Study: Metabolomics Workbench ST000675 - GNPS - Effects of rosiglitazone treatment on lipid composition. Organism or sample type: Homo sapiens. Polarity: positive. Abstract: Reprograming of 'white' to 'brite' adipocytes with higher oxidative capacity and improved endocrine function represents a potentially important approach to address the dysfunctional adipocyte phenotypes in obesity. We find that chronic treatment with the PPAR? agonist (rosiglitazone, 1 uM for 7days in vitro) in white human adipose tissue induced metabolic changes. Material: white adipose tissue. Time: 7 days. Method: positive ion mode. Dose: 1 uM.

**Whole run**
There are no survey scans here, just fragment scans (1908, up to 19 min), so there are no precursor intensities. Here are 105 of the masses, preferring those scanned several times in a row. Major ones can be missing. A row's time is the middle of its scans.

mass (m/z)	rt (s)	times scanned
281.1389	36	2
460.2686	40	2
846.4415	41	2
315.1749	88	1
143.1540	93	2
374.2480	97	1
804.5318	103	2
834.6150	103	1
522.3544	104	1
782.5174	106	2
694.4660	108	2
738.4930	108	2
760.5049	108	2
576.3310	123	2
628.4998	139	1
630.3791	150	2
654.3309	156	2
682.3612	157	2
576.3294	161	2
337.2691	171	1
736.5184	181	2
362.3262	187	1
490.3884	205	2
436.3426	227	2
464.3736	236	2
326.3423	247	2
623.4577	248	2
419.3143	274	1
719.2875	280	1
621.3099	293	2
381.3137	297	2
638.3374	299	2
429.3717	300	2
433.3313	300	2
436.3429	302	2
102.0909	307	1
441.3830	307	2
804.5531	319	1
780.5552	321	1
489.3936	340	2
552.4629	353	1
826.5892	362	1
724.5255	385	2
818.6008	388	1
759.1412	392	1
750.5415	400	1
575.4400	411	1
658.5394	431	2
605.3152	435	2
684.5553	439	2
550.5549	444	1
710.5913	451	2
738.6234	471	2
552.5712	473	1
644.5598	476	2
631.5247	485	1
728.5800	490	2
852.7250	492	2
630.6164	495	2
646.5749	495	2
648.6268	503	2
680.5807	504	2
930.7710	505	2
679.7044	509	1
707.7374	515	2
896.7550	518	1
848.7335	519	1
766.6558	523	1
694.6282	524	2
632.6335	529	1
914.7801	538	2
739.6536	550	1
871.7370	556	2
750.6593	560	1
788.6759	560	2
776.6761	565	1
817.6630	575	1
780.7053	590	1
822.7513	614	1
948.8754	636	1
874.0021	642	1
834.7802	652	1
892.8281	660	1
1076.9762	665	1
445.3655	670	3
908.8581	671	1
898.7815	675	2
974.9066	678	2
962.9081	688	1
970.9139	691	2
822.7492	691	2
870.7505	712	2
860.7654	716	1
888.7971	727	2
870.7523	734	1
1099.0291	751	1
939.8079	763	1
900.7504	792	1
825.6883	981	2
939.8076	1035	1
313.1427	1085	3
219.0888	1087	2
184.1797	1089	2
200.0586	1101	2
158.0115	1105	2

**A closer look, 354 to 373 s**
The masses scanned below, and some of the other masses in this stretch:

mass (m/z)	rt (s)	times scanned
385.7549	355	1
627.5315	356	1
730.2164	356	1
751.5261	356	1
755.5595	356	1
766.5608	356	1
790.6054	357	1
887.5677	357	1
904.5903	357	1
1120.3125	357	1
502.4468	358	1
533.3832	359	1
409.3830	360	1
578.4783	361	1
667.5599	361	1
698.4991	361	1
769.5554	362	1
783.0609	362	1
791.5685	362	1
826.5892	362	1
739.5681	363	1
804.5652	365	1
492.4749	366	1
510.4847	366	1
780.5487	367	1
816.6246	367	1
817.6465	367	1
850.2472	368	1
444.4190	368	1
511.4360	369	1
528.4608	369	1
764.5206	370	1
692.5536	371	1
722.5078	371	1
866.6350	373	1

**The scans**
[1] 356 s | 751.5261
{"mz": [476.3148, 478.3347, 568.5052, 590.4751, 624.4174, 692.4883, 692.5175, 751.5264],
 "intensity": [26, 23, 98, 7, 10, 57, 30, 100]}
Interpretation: A weak lead: PS 32:1, C38H72NO10P, [M+NH4]+. A better scan would help confirm this.
Peaks:
  751.5264 = C38H76N2O10P+ (precursor)
  692.4883 = C36H71NO9P+
  476.3148 = C24H47NO6P+

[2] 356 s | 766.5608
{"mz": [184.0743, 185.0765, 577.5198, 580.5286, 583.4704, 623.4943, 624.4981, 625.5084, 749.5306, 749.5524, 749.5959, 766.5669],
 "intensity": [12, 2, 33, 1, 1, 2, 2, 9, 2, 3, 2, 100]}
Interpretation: Composition C40H81NO10P+; not identified further. Class: Glycerophospholipids.
Peaks:
  766.5669 = C40H81NO10P+ (precursor)
  749.5306 = C40H78O10P+
  625.5084 = C37H69O7+
  624.4981 = C33H71NO7P+
  623.4943 = C37H67O7+
  577.5198 = C37H69O4+
  184.0743 = C5H15NO4P+

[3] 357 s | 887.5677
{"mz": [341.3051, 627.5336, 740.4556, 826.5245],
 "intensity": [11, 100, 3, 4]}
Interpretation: A weak lead: PI 38:4, C47H83O13P, [M+H]+.
Peaks:
  341.3051 = C21H41O3+

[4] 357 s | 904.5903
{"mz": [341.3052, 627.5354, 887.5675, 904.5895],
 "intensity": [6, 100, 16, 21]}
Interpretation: Elutes with scan 3, and the two masses fit one molecule, C47H83O13P, as [M+H]+ there and [M+NH4]+ here. So this ion is probably C47H87NO13P+.
Peaks:
  904.5895 = C47H87NO13P+ (precursor)
  887.5675 = C47H84O13P+
  627.5354 = C41H71O4+
  341.3052 = C21H41O3+

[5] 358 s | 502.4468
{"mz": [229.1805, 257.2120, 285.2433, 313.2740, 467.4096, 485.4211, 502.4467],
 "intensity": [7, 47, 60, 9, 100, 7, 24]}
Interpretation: diacylglycerol; DG 12:0_14:0; C29H56O5; [M+NH4]+. The spectrum gives chain length, not branching or attachment site.
Peaks:
  502.4467 = C29H60NO5+ (precursor)
  485.4211 = C29H57O5+
  467.4096 = C29H55O4+
  313.2740 = C19H37O3+
  285.2433 = C17H33O3+
  257.2120 = C15H29O3+
  229.1805 = C13H25O3+

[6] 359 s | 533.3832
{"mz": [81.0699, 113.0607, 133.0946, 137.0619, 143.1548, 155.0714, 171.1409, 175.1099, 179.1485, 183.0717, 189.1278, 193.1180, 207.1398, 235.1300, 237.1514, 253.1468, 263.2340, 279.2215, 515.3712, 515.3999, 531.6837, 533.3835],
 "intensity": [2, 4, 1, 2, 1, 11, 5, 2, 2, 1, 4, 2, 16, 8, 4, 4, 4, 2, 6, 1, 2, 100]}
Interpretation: Low-mass fragments fit 143.1548 C8H19N2+, 81.0699 C6H9+.

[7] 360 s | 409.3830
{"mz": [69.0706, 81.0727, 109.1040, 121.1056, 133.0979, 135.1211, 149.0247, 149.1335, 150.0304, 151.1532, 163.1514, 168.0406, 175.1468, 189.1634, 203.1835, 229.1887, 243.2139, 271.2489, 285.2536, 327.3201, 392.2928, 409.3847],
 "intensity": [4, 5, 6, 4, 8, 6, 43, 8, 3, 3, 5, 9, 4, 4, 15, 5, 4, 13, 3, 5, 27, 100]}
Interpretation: Low-mass fragments fit 149.1335 C11H17+, 69.0706 C5H9+.

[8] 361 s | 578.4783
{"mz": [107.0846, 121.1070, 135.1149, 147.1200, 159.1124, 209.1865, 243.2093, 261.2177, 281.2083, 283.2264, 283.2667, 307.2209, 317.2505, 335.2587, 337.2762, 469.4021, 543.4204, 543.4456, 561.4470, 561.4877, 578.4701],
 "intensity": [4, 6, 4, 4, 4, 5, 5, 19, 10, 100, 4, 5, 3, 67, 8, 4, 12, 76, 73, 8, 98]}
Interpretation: DG 14:1_18:3, C35H60O5, [M+NH4]+; diacylglycerol by its class-specific fragments.
Peaks:
  543.4456 = C35H59O4+
  337.2762 = C21H37O3+
  335.2587 = C21H35O3+
  283.2264 = C17H31O3+
  243.2093 = C18H27+
  107.0846 = C8H11+

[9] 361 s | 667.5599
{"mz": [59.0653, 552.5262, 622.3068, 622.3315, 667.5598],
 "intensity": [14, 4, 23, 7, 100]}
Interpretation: Tentative composition C39H75N2O6+. Another ion of the same compound would help confirm this.

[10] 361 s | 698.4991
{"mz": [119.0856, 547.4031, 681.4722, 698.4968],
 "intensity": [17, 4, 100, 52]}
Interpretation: Tentative composition C42H68NO7+.
Possible structures for C42H64O7 [M+NH4]+ (probability):
  CCCCCCCCCCCCCCCCCC(=O)OCC(O)C1OC(c2ccc(C)c(C)c2)OC2COC(c3ccc(C)c(C)c3)OC21 (14%)
  other (86%)
Peaks:
  698.4968 = C42H68NO7+ (precursor)
  681.4722 = C42H65O7+
  119.0856 = C9H11+

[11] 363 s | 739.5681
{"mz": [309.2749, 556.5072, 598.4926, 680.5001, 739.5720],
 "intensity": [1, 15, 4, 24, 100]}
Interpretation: C40H81N2NaO6P+; most likely C40H81N2O6P as [M+Na]+. No structure assigned.
Peaks:
  739.5720 = C40H81N2NaO6P+ (precursor)
  680.5001 = C37H72NNaO6P+

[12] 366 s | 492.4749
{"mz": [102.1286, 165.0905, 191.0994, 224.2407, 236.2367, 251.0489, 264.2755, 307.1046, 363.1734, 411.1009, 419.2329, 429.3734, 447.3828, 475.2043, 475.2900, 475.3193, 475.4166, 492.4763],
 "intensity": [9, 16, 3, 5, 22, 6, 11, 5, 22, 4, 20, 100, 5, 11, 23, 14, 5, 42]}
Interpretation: Tentative composition C32H62NO2+. Another ion of the same compound would help confirm this. Some main peaks are unassigned, so the spectrum may be mixed.

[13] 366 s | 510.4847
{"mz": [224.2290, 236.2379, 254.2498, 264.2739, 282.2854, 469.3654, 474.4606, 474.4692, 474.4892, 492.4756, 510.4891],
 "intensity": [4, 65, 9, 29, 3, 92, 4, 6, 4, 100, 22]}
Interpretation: A weak lead: Cer 32:1;O2, C32H63NO3, [M+H]+.
Peaks:
  510.4891 = C32H64NO3+ (precursor)
  492.4756 = C32H62NO2+
  474.4692 = C32H60NO+
  254.2498 = C16H32NO+
  236.2379 = C16H30N+

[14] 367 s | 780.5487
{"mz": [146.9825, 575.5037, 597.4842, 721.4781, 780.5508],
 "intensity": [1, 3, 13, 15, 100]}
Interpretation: C42H80NNaO8P+; most likely C42H80NO8P as [M+Na]+. No structure assigned.
Peaks:
  780.5508 = C42H80NNaO8P+ (precursor)
  721.4781 = C39H71NaO8P+
  146.9825 = C2H5NaO4P+

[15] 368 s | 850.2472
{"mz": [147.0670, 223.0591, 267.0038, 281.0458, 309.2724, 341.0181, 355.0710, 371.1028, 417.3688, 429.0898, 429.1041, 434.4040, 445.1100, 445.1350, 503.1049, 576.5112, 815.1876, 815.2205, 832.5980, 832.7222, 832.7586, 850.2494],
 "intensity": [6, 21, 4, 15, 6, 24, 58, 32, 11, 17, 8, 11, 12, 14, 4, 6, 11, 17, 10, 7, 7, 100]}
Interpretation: Reads as siloxane background ion. A better scan would help confirm this.

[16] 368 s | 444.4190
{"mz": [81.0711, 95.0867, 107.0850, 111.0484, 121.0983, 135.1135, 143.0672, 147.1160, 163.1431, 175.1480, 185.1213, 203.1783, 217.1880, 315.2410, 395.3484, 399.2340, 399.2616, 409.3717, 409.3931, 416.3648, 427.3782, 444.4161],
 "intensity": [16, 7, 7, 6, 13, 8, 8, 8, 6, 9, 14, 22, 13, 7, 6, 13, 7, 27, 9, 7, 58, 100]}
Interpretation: Ranked ion formulas (unconfirmed): C30H54NO+, score 0.64. The first would be C30H53NO as [M+H]+. Under C30H54NO+: assigned ions: 203.1783 C15H23+, 175.1480 C13H19+, 147.1160 C11H15+, 107.0850 C8H11+, 95.0867 C7H11+, 81.0711 C6H9+.

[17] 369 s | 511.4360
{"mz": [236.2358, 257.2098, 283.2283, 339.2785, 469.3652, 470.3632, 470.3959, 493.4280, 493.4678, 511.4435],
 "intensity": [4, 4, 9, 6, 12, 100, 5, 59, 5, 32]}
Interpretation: Composition C31H59O5+; not identified further.

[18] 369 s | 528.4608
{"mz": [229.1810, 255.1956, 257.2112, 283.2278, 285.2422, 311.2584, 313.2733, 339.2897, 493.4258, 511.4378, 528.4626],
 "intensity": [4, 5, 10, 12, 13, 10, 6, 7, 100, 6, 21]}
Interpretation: C31H62NO5+; most likely C31H58O5 as [M+NH4]+. No structure assigned.
Peaks:
  528.4626 = C31H62NO5+ (precursor)
  511.4378 = C31H59O5+
  493.4258 = C31H57O4+
  339.2897 = C21H39O3+
  313.2733 = C19H37O3+
  311.2584 = C19H35O3+
  285.2422 = C17H33O3+
  283.2278 = C17H31O3+
  257.2112 = C15H29O3+
  255.1956 = C15H27O3+
  229.1810 = C13H25O3+

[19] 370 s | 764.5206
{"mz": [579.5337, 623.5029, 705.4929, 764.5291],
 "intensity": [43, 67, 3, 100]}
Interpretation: Fragments are those of a phosphatidylethanolamine. Mass fits PE 38:6, C43H74NO8P, as [M+H]+. Sum composition; the individual chains are not resolved.
Peaks:
  764.5291 = C43H75NO8P+ (precursor)
  705.4929 = C41H70O7P+
  579.5337 = C37H71O4+

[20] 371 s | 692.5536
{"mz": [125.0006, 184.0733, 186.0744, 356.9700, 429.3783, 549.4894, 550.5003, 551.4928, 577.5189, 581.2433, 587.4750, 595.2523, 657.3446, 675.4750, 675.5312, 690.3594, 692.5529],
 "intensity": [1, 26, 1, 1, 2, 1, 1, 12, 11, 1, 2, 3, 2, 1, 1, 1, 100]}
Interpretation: Lipid: PC O-30:0 (C38H78NO7P, [M+H]+).
Peaks:
  692.5529 = C38H79NO7P+ (precursor)
  577.5189 = C37H69O4+
  184.0733 = C5H15NO4P+

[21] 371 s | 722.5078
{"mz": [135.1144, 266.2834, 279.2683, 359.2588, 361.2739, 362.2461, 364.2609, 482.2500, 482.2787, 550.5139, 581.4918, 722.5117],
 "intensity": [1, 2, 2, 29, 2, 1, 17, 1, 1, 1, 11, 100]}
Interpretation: C41H73NO7P+; most likely C41H72NO7P as [M+H]+. No structure assigned.
Peaks:
  722.5117 = C41H73NO7P+ (precursor)
  364.2609 = C18H39NO4P+
  361.2739 = C23H37O3+
  359.2588 = C23H35O3+
  279.2683 = C19H35O+
  266.2834 = C18H36N+

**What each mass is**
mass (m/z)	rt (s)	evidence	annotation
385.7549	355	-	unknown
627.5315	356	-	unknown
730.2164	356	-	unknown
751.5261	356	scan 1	tentatively PS 32:1, C38H72NO10P [M+NH4]+
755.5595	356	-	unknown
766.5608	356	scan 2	C40H81NO10P+
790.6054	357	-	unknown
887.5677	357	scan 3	tentatively PI 38:4, C47H83O13P [M+H]+
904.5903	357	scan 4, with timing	probably [M+NH4]+ of the molecule that gives 887.5677 (tentatively PI 38:4)
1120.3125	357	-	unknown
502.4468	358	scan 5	DG 12:0_14:0, C29H56O5 [M+NH4]+
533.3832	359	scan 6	unknown
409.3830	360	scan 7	unknown
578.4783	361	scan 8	DG 14:1_18:3, C35H60O5 [M+NH4]+
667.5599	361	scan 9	tentatively C39H75N2O6+
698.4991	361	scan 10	tentatively C42H68NO7+
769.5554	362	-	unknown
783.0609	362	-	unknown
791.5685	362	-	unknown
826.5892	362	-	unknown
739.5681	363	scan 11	probably C40H81N2O6P [M+Na]+
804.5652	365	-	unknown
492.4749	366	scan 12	tentatively C32H62NO2+ (the spectrum may be mixed)
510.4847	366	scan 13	tentatively Cer 32:1;O2, C32H63NO3 [M+H]+
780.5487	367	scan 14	probably C42H80NO8P [M+Na]+
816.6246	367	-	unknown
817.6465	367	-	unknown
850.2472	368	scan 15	probably a siloxane background ion
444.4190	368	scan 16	unknown
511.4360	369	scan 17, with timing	probably [M+H]+ of the molecule that gives 528.4608 (C31H58O5)
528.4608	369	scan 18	probably C31H58O5 [M+NH4]+
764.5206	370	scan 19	PE 38:6, C43H74NO8P [M+H]+
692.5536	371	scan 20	PC O-30:0, C38H78NO7P [M+H]+
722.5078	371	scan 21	probably C41H72NO7P [M+H]+
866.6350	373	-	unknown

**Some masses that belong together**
- At 357 s, 2 masses probably come from one molecule, tentatively PI 38:4 (C47H83O13P): 887.5677 [M+H]+ and 904.5903 [M+NH4]+.
- At 369 s, 2 masses probably come from one molecule, C31H58O5: 528.4608 [M+NH4]+ and 511.4360 [M+H]+.